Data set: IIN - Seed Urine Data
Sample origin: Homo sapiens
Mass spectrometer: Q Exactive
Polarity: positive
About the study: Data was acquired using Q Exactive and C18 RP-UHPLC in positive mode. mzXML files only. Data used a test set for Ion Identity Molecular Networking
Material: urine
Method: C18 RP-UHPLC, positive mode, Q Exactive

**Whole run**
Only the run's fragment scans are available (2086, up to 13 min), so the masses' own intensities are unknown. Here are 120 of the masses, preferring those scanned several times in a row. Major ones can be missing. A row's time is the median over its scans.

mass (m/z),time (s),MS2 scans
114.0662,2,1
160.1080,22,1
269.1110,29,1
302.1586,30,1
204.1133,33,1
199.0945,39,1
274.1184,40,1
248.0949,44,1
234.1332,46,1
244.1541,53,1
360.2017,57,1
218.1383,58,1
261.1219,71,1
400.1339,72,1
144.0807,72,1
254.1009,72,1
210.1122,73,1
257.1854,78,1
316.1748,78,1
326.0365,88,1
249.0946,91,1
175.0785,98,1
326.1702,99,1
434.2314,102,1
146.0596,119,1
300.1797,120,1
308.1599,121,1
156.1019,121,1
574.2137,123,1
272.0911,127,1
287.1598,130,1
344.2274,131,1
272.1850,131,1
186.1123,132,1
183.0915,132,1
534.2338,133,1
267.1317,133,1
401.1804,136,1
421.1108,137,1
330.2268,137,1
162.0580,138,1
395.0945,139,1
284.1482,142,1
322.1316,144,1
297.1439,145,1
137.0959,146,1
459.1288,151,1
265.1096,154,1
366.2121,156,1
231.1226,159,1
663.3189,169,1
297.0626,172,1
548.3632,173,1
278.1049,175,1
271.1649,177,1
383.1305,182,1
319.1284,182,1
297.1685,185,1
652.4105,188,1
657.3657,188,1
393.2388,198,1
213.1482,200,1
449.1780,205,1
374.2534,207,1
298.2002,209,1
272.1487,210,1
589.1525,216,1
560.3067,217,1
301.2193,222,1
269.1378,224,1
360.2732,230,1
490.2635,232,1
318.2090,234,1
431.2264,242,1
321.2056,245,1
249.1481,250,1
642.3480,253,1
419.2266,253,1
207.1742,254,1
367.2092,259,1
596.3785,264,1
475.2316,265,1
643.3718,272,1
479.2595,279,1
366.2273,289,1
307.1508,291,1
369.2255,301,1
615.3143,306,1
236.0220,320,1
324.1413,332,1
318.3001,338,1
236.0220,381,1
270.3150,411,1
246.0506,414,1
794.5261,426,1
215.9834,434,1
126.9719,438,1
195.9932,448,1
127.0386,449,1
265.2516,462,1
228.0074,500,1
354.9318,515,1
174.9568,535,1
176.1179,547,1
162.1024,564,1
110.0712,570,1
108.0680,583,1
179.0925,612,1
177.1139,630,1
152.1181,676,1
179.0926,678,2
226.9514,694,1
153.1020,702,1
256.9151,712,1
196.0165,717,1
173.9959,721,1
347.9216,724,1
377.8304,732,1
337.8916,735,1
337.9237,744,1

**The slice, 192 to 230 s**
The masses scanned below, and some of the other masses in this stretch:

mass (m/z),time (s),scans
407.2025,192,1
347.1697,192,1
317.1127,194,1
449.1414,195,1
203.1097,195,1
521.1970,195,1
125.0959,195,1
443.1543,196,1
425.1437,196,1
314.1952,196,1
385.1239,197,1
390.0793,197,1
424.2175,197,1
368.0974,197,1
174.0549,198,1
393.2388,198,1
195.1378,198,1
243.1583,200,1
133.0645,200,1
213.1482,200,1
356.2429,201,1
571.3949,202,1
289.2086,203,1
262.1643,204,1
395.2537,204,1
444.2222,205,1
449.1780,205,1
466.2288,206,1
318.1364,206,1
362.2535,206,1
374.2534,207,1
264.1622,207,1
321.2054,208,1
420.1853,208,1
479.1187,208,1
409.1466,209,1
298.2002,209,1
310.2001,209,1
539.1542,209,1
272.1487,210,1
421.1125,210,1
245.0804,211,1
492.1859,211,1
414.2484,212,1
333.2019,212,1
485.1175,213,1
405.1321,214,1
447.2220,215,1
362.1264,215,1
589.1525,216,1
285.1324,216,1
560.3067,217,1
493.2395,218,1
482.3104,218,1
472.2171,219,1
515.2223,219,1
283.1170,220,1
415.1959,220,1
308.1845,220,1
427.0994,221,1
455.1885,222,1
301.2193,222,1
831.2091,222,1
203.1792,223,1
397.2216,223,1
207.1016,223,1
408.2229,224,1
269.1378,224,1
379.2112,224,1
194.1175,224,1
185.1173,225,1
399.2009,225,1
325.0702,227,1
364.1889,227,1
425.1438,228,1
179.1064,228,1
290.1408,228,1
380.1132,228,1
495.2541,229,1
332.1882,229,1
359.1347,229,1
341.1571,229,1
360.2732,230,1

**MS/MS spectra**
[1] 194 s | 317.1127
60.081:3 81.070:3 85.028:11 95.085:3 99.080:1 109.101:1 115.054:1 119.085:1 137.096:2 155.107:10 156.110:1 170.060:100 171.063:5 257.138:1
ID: C16H17N2O5+; most likely C16H16N2O5 as [M+H]+. No structure assigned.
Ranked candidates for C16H16N2O5 [M+H]+: 12% O=C(O)CCC(NC(=O)C=Cc1c[nH]c2ccccc12)C(=O)O (in silico); 5% O=C(O)CCC(NC(=O)C=Cc1cc2ccccc2[nH]1)C(=O)O (in silico); 83% something else
Assigned peaks: 85.028 C4H5O2+; 170.060 C11H8NO+

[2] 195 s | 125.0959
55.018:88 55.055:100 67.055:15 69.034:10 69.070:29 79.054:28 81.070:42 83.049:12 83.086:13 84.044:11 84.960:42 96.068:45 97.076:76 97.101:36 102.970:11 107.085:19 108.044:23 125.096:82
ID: The ion is C8H13O+.
Assigned peaks: 55.018 C3H3O+ loss of C5H10; 55.055 C4H7+ loss of C4H6O; 67.055 C5H7+ loss of C3H6O; 69.034 C4H5O+ loss of C4H8; 69.070 C5H9+ loss of C3H4O; 79.054 C6H7+ loss of C2H6O; 81.070 C6H9+ loss of C2H4O; 83.049 C5H7O+ loss of C3H6; 83.086 C6H11+ loss of C2H2O; 97.101 C7H13+ loss of CO; 107.085 C8H11+ loss of H2O; 125.096 C8H13O+ precursor

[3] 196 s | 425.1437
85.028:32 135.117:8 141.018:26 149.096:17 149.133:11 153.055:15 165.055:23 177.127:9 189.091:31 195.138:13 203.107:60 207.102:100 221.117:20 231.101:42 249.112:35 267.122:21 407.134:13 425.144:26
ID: The ion is C20H25O10+.
Assigned peaks: 85.028 C4H5O2+; 135.117 C10H15+; 141.018 C6H5O4+; 149.096 C10H13O+; 149.133 C11H17+; 153.055 C8H9O3+; 165.055 C9H9O3+; 177.127 C12H17O+; 189.091 C12H13O2+; 195.138 C12H19O2+; 203.107 C13H15O2+; 207.102 C12H15O3+; 221.117 C13H17O3+; 231.101 C14H15O3+; 249.112 C14H17O4+; 267.122 C14H19O5+; 407.134 C20H23O9+ loss of H2O; 425.144 C20H25O10+ precursor

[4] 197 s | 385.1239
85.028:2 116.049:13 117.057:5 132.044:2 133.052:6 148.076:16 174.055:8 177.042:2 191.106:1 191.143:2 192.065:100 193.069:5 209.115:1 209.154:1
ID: C16H21N2O9+; most likely C16H17NO9 as [M+NH4]+. No structure assigned. Likely class: Organooxygen compounds.
Ranked candidates for C16H17NO9 [M+NH4]+: 12% COn1cc(C(=O)OC2OC(C(=O)O)C(O)C(O)C2O)c2ccccc21 (in silico); 88% something else
Assigned peaks: 116.049 C8H6N+; 148.076 C9H10NO+; 174.055 C10H8NO2+; 192.065 C10H10NO3+

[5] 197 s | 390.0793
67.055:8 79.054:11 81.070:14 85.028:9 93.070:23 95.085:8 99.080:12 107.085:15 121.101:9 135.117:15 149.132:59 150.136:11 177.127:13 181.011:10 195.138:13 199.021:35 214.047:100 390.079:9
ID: Elutes with scan 4, and together they fit one molecule, C16H17NO9, as [M+NH4]+ there and [M+Na]+ here. That would make the ion C16H17NNaO9+.
Assigned peaks: 67.055 C5H7+; 79.054 C6H7+; 81.070 C6H9+; 85.028 C4H5O2+; 93.070 C7H9+; 95.085 C7H11+; 99.080 C6H11O+; 107.085 C8H11+; 121.101 C9H13+; 135.117 C10H15+; 181.011 C6H6NaO5+; 199.021 C6H8NaO6+; 214.047 C10H9NNaO3+; 390.079 C16H17NNaO9+ precursor

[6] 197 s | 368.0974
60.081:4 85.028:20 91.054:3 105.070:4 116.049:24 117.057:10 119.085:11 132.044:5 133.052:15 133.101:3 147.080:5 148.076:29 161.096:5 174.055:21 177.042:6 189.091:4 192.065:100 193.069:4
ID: Appears at about the same time as scan 4, and together they fit one molecule, C16H17NO9, as [M+NH4]+ there and [M+H]+ here. That would make the ion C16H18NO9+.
Assigned peaks: 60.081 C3H10N+; 85.028 C4H5O2+; 116.049 C8H6N+; 117.057 C8H7N+•; 119.085 C9H11+; 132.044 C8H6NO+; 133.052 C8H7NO+•; 147.080 C10H11O+; 148.076 C9H10NO+; 161.096 C11H13O+; 174.055 C10H8NO2+; 192.065 C10H10NO3+

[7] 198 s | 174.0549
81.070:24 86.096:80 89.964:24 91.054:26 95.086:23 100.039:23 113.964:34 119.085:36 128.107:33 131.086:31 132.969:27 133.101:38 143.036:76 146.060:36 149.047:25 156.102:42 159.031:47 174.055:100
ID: The ion is C10H8NO2+. Much of the strong signal is not assigned to this ion.

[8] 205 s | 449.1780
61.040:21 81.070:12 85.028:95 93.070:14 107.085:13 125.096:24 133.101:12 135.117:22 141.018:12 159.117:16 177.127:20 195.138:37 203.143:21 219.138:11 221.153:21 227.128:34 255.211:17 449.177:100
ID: C21H30NaO9+; most likely C21H30O9 as [M+Na]+. No structure assigned. This ion alone may not settle the call.
Assigned peaks: 81.070 C6H9+; 85.028 C4H5O2+; 93.070 C7H9+; 107.085 C8H11+; 125.096 C8H13O+; 133.101 C10H13+; 135.117 C10H15+; 141.018 C6H5O4+; 159.117 C12H15+; 177.127 C12H17O+; 195.138 C12H19O2+; 203.143 C14H19O+; 219.138 C14H19O2+; 221.153 C14H21O2+; 227.128 C12H19O4+; 449.177 C21H30NaO9+ precursor

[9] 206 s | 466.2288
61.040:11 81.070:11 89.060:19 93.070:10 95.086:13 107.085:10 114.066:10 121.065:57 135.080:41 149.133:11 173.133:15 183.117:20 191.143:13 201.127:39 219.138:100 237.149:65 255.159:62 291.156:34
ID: C20H36NO11+; most likely C20H32O11 as [M+NH4]+. No structure assigned.
Assigned peaks: 81.070 C6H9+; 89.060 C4H9O2+; 93.070 C7H9+; 95.086 C7H11+; 107.085 C8H11+; 121.065 C8H9O+; 135.080 C9H11O+; 149.133 C11H17+; 173.133 C13H17+; 183.117 C14H15+; 191.143 C13H19O+; 201.127 C14H17O+; 219.138 C14H19O2+; 237.149 C14H21O3+; 255.159 C14H23O4+

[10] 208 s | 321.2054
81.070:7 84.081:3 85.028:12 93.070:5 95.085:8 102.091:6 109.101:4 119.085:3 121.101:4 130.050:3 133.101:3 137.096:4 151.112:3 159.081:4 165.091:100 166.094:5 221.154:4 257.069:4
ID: C19H29O4+; most likely C19H28O4 as [M+H]+. No structure assigned. Likely class: Benzopyrans.
Assigned peaks: 81.070 C6H9+; 85.028 C4H5O2+; 93.070 C7H9+; 95.085 C7H11+; 109.101 C8H13+; 165.091 C10H13O2+

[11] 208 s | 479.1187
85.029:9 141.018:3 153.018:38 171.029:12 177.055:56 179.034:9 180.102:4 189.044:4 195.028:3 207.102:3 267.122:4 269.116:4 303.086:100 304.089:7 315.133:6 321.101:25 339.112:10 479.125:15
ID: The ion is C22H23O12+. Likely class: Flavonoids.
Assigned peaks: 85.029 C4H5O2+; 153.018 C7H5O4+; 171.029 C7H7O5+; 177.055 C10H9O3+; 179.034 C9H7O4+; 267.122 C14H19O5+; 269.116 C17H17O3+; 303.086 C16H15O6+

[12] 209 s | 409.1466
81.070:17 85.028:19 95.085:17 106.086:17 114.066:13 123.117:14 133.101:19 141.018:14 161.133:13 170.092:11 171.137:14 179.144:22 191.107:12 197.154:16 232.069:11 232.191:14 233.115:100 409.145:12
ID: C18H26NaO9+; most likely C18H26O9 as [M+Na]+. No structure assigned. This ion alone may not settle the call.
Assigned peaks: 81.070 C6H9+; 85.028 C4H5O2+; 95.085 C7H11+; 123.117 C9H15+; 133.101 C10H13+; 141.018 C6H5O4+; 161.133 C12H17+; 171.137 C10H19O2+; 179.144 C12H19O+; 191.107 C12H15O2+; 197.154 C12H21O2+; 233.115 C12H18NaO3+; 409.145 C18H26NaO9+ precursor

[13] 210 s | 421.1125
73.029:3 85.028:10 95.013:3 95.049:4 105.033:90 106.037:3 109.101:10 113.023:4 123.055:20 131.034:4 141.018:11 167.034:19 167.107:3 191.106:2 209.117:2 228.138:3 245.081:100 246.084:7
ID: C20H21O10+; most likely C20H20O10 as [M+H]+. No structure assigned. Likely class: Organooxygen compounds.
Assigned peaks: 85.028 C4H5O2+; 105.033 C7H5O+; 109.101 C8H13+; 113.023 C5H5O3+; 131.034 C5H7O4+; 141.018 C6H5O4+; 167.034 C8H7O4+; 245.081 C14H13O4+

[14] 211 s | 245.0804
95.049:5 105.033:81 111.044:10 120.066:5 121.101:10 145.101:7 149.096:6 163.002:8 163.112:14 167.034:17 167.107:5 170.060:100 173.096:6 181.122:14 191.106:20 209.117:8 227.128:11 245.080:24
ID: Precursor loses C6H6 to 167.034. Small ions: 149.096 C10H13O+, 111.044 C6H7O2+, 95.049 C6H7O+. Formula: undetermined. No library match.

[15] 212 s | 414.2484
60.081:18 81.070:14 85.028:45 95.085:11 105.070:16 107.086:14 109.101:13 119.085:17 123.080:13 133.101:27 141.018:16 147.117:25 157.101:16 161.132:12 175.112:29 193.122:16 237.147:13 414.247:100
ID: The ion is C21H36NO7+.
Assigned peaks: 60.081 C3H10N+; 81.070 C6H9+; 85.028 C4H5O2+; 95.085 C7H11+; 105.070 C8H9+; 107.086 C8H11+; 109.101 C8H13+; 119.085 C9H11+; 123.080 C8H11O+; 133.101 C10H13+; 141.018 C6H5O4+; 147.117 C11H15+; 157.101 C12H13+; 161.132 C12H17+; 175.112 C12H15O+; 193.122 C12H17O2+; 237.147 C14H21O3+; 414.247 C21H36NO7+ precursor

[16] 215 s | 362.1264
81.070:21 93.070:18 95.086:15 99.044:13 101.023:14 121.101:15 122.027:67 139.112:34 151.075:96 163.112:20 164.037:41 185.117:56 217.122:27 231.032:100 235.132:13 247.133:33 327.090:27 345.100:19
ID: The ion is C15H24NO7S+.
Assigned peaks: 81.070 C6H9+; 93.070 C7H9+; 95.086 C7H11+; 99.044 C5H7O2+; 101.023 C4H5O3+; 121.101 C9H13+; 139.112 C9H15O+; 151.075 C9H11O2+; 163.112 C11H15O+; 164.037 C5H10NO3S+; 185.117 C10H17O3+; 217.122 C14H17O2+; 231.032 C9H11O5S+; 235.132 C14H19O3+; 327.090 C15H19O6S+ loss of H2O + NH3; 345.100 C15H21O7S+ loss of NH3

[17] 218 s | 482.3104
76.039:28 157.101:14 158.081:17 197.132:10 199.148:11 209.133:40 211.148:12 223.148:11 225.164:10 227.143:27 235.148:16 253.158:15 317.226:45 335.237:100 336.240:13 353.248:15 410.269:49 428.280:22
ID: C26H44NO7+; most likely C26H43NO7 as [M+H]+. No structure assigned. Likely class: Steroids and steroid derivatives.
Assigned peaks: 76.039 C2H6NO2+; 157.101 C12H13+; 158.081 C7H12NO3+; 197.132 C15H17+; 199.148 C15H19+; 209.133 C16H17+; 211.148 C16H19+; 223.148 C17H19+; 225.164 C17H21+; 227.143 C16H19O+; 235.148 C18H19+; 253.158 C18H21O+; 317.226 C24H29+; 335.237 C24H31O+; 353.248 C24H33O2+; 410.269 C26H36NO3+; 428.280 C26H38NO4+ loss of 3 H2O

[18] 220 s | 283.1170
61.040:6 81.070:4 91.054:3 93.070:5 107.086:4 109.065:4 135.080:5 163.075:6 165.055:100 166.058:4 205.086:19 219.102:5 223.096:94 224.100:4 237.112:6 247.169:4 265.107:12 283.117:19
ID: Ion formula probably C14H19O6+. May be an in-source fragment.
Assigned peaks: 81.070 C6H9+; 93.070 C7H9+; 135.080 C9H11O+; 163.075 C10H11O2+; 165.055 C9H9O3+; 205.086 C12H13O3+ loss of C2H6O3; 219.102 C13H15O3+ loss of CH2O2 + H2O; 223.096 C12H15O4+ loss of C2H4O2; 237.112 C13H17O4+ loss of CH2O2; 265.107 C14H17O5+ loss of H2O; 283.117 C14H19O6+ precursor

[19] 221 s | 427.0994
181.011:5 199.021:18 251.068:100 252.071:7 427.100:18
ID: [M+Na]+ of C20H20O9; a weak lead is Resveratrol-3-O-glucuronide, O=C(O)C1OC(Oc2cc(O)cc(C=Cc3ccc(O)cc3)c2)C(O)C(O)C1O or something close to it.
Assigned peaks: 181.011 C6H6NaO5+; 199.021 C6H8NaO6+; 251.068 C14H12NaO3+; 427.100 C20H20NaO9+ precursor

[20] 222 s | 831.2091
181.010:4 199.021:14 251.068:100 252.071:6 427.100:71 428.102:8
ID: Appears at about the same time as scan 19, and the two masses fit one molecule, C20H20O9, as [M+Na]+ there and [2M+Na]+ here. The ion is then C40H40NaO18+.
Assigned peaks: 181.010 C6H6NaO5+; 199.021 C6H8NaO6+; 251.068 C14H12NaO3+; 427.100 C20H20NaO9+

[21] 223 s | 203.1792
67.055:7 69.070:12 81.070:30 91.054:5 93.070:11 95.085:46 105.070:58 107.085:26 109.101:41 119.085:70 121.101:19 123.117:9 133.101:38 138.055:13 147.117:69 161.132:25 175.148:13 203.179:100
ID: The ion is C15H23+.
Assigned peaks: 67.055 C5H7+; 69.070 C5H9+; 81.070 C6H9+; 91.054 C7H7+; 93.070 C7H9+; 95.085 C7H11+; 105.070 C8H9+ loss of C7H14; 107.085 C8H11+ loss of C7H12; 109.101 C8H13+ loss of C7H10; 119.085 C9H11+ loss of C6H12; 121.101 C9H13+ loss of C6H10; 123.117 C9H15+ loss of C6H8; 133.101 C10H13+ loss of C5H10; 147.117 C11H15+ loss of C4H8; 161.132 C12H17+ loss of C3H6; 175.148 C13H19+ loss of C2H4; 203.179 C15H23+ precursor

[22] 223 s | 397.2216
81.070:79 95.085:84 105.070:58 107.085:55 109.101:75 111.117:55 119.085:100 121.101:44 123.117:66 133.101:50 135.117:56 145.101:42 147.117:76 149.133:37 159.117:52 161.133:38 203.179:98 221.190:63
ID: The ion is C21H33O7+.
Assigned peaks: 81.070 C6H9+; 95.085 C7H11+; 105.070 C8H9+; 107.085 C8H11+; 109.101 C8H13+; 111.117 C8H15+; 119.085 C9H11+; 121.101 C9H13+; 123.117 C9H15+; 133.101 C10H13+; 135.117 C10H15+; 145.101 C11H13+; 147.117 C11H15+; 149.133 C11H17+; 159.117 C12H15+; 161.133 C12H17+; 203.179 C15H23+; 221.190 C15H25O+

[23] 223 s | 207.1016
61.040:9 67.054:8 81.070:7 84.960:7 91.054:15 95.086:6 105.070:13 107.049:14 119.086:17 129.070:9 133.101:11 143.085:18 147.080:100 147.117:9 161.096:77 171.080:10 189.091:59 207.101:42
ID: The ion is C12H15O3+.
Assigned peaks: 67.054 C5H7+; 81.070 C6H9+; 91.054 C7H7+; 95.086 C7H11+; 105.070 C8H9+; 107.049 C7H7O+; 119.086 C9H11+ loss of C3H4O3; 129.070 C10H9+ loss of C2H6O3; 133.101 C10H13+ loss of C2H2O3; 143.085 C11H11+ loss of CH2O2 + H2O; 147.080 C10H11O+ loss of C2H4O2; 161.096 C11H13O+ loss of CH2O2; 171.080 C12H11O+ loss of 2 H2O; 189.091 C12H13O2+ loss of H2O; 207.101 C12H15O3+ precursor

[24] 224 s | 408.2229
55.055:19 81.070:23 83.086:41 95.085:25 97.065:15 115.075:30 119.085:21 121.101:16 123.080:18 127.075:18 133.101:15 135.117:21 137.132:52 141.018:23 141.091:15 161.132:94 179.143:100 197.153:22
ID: C18H34NO9+; most likely C18H30O9 as [M+NH4]+. No structure assigned.
Assigned peaks: 55.055 C4H7+; 81.070 C6H9+; 83.086 C6H11+; 95.085 C7H11+; 97.065 C6H9O+; 115.075 C6H11O2+; 119.085 C9H11+; 121.101 C9H13+; 123.080 C8H11O+; 127.075 C7H11O2+; 133.101 C10H13+; 135.117 C10H15+; 137.132 C10H17+; 141.018 C6H5O4+; 141.091 C8H13O2+; 161.132 C12H17+; 179.143 C12H19O+; 197.153 C12H21O2+

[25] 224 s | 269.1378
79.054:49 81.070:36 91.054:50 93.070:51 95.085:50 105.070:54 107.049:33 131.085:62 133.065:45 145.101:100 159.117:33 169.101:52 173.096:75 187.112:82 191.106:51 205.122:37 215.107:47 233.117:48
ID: The ion is C14H21O5+.
Assigned peaks: 79.054 C6H7+; 81.070 C6H9+; 91.054 C7H7+; 93.070 C7H9+; 95.085 C7H11+; 105.070 C8H9+; 107.049 C7H7O+; 131.085 C10H11+; 133.065 C9H9O+; 145.101 C11H13+; 159.117 C12H15+; 169.101 C13H13+; 173.096 C12H13O+; 187.112 C13H15O+; 191.106 C12H15O2+ loss of C2H6O3; 205.122 C13H17O2+ loss of CH2O2 + H2O; 215.107 C14H15O2+ loss of 3 H2O; 233.117 C14H17O3+ loss of 2 H2O

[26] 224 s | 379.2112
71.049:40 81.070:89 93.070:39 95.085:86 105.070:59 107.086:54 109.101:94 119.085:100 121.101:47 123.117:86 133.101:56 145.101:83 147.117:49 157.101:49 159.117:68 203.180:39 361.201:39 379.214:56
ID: The ion is C21H31O6+.
Assigned peaks: 71.049 C4H7O+; 81.070 C6H9+; 93.070 C7H9+; 95.085 C7H11+; 105.070 C8H9+; 107.086 C8H11+; 109.101 C8H13+; 119.085 C9H11+; 121.101 C9H13+; 123.117 C9H15+; 133.101 C10H13+; 145.101 C11H13+; 147.117 C11H15+; 157.101 C12H13+; 159.117 C12H15+; 203.180 C15H23+; 361.201 C21H29O5+ loss of H2O; 379.214 C21H31O6+ precursor

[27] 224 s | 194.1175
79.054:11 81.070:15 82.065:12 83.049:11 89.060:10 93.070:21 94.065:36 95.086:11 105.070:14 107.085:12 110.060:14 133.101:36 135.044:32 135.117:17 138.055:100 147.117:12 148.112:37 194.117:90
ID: C11H16NO2+; most likely C11H15NO2 as [M+H]+. No structure assigned.
Assigned peaks: 79.054 C6H7+; 81.070 C6H9+; 82.065 C5H8N+; 83.049 C5H7O+; 93.070 C7H9+; 94.065 C6H8N+; 95.086 C7H11+ loss of C4H5NO2; 105.070 C8H9+ loss of C3H7NO2; 107.085 C8H11+ loss of C3H5NO2; 110.060 C6H8NO+ loss of C5H8O; 133.101 C10H13+ loss of CH3NO2; 135.044 C8H7O2+ loss of C3H9N; 135.117 C10H15+ loss of CHNO2; 138.055 C7H8NO2+ loss of C4H8; 148.112 C10H14N+ loss of CH2O2; 194.117 C11H16NO2+ precursor

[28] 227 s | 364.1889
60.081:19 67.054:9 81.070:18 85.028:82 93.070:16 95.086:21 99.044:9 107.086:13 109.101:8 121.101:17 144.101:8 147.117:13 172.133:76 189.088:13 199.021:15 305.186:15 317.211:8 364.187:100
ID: Small ions: 172.133 C9H18NO2+, 147.117 C11H15+, 121.101 C9H13+, 109.101 C8H13+, 107.086 C8H11+, 99.044 C5H7O2+, 95.086 C7H11+, 93.070 C7H9+, 85.028 C4H5O2+, 81.070 C6H9+, 67.054 C5H7+, 60.081 C3H10N+. Candidate ion formulas, none certain: C23H26NO3+, score 0.10. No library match.

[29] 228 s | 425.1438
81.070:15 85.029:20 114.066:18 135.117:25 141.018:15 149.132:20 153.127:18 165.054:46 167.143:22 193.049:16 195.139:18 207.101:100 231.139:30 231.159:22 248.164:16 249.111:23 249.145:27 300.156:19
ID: Ion formula probably C20H25O10+.
Assigned peaks: 81.070 C6H9+; 85.029 C4H5O2+; 135.117 C10H15+; 141.018 C6H5O4+; 149.132 C11H17+; 153.127 C10H17O+; 165.054 C9H9O3+; 167.143 C11H19O+; 193.049 C10H9O4+; 195.139 C12H19O2+; 207.101 C12H15O3+; 231.139 C15H19O2+; 249.111 C14H17O4+

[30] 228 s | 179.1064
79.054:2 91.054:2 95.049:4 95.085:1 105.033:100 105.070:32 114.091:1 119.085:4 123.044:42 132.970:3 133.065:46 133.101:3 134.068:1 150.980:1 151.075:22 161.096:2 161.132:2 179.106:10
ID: The ion is C11H15O2+.
Assigned peaks: 105.033 C7H5O+ loss of C4H10O; 105.070 C8H9+ loss of C3H6O2; 119.085 C9H11+ loss of C2H4O2; 123.044 C7H7O2+ loss of C4H8; 133.065 C9H9O+ loss of C2H6O; 151.075 C9H11O2+ loss of C2H4; 179.106 C11H15O2+ precursor

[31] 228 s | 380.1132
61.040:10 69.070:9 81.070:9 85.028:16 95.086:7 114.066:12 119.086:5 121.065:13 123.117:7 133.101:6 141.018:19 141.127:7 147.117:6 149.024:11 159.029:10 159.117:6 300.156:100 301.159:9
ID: C16H23NNaO6S+; most likely C16H23NO6S as [M+Na]+. No structure assigned. This ion alone may not settle the call.
Assigned peaks: 69.070 C5H9+; 81.070 C6H9+; 85.028 C4H5O2+; 95.086 C7H11+; 119.086 C9H11+; 121.065 C8H9O+; 123.117 C9H15+; 133.101 C10H13+; 141.018 C6H5O4+; 141.127 C9H17O+; 147.117 C11H15+; 149.024 C8H5O3+; 159.029 C6H7O5+; 159.117 C12H15+; 300.156 C16H23NNaO3+ loss of SO3

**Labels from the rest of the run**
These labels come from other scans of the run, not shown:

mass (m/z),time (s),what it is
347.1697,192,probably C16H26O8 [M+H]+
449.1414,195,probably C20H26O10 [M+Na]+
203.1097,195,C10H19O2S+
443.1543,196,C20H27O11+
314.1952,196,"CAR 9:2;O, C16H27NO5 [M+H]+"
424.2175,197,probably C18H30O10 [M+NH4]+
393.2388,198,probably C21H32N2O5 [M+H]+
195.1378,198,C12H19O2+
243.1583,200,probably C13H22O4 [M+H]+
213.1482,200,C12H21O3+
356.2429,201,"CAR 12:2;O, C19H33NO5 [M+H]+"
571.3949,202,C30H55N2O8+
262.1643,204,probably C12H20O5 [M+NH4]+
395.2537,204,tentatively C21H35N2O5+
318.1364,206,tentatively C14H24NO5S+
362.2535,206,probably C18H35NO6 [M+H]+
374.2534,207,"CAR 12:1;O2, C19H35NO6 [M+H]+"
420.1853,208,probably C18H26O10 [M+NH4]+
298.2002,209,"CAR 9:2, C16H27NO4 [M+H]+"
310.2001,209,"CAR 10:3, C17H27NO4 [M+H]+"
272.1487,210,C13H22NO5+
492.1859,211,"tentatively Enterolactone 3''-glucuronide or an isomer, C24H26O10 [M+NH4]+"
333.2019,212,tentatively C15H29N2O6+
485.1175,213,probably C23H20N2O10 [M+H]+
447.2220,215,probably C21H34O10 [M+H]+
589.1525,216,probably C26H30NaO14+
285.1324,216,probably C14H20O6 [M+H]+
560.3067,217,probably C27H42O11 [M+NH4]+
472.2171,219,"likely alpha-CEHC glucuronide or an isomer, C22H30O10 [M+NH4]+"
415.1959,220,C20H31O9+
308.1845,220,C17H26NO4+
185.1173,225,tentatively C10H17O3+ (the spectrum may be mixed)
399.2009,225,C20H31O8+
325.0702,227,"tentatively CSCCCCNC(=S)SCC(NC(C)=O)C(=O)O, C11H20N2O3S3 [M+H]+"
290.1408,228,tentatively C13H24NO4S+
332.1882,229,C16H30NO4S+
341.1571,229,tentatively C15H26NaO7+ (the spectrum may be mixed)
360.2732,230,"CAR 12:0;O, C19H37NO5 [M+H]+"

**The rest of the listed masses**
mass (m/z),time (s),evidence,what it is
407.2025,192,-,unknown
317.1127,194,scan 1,probably C16H16N2O5 [M+H]+
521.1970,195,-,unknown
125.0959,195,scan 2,C8H13O+
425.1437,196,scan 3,C20H25O10+
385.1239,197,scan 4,probably C16H17NO9 [M+NH4]+
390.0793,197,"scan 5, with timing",probably [M+Na]+ of the molecule that gives 385.1239 (C16H17NO9)
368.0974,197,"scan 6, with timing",probably [M+H]+ of the molecule that gives 385.1239 (C16H17NO9)
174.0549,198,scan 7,probably C10H8NO2+ (the spectrum may be mixed)
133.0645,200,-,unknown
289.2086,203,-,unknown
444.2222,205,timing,probably [M+NH4]+ of the molecule that gives 449.1780 (C21H30O9)
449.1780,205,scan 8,probably C21H30O9 [M+Na]+
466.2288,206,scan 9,probably C20H32O11 [M+NH4]+
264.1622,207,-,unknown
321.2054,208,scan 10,probably C19H28O4 [M+H]+
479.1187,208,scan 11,C22H23O12+
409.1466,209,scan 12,probably C18H26O9 [M+Na]+
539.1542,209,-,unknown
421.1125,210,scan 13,probably C20H20O10 [M+H]+
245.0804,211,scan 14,unknown
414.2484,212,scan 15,C21H36NO7+
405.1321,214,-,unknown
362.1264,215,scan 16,C15H24NO7S+
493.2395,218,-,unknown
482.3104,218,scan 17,probably C26H43NO7 [M+H]+
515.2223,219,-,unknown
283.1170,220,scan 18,tentatively C14H19O6+
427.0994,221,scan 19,"tentatively Resveratrol-3-O-glucuronide or an isomer, C20H20O9 [M+Na]+"
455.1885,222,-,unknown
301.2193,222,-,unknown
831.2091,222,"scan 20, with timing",probably [2M+Na]+ of the molecule that gives 427.0994 (tentatively Resveratrol-3-O-glucuronide or an isomer)
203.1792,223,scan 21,C15H23+
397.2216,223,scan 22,C21H33O7+
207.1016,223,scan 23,C12H15O3+
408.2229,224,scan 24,probably C18H30O9 [M+NH4]+
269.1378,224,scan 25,C14H21O5+
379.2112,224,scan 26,C21H31O6+
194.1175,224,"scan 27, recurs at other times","probably C11H15NO2 [M+H]+ (perhaps background, or a peak's tail)"
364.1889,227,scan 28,unknown
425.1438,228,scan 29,tentatively C20H25O10+
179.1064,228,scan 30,C11H15O2+
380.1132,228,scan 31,probably C16H23NO6S [M+Na]+
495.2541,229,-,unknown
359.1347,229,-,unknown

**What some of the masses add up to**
- At 197 s, 3 masses probably come from one molecule, C16H17NO9: 385.1239 [M+NH4]+, 368.0974 [M+H]+ and 390.0793 [M+Na]+.
- At 205 s, 2 masses probably come from one molecule, C21H30O9: 449.1780 [M+Na]+ and 444.2222 [M+NH4]+.
- At 221 s, 2 masses probably come from one molecule, tentatively Resveratrol-3-O-glucuronide or an isomer (C20H20O9): 427.0994 [M+Na]+ and 831.2091 [2M+Na]+.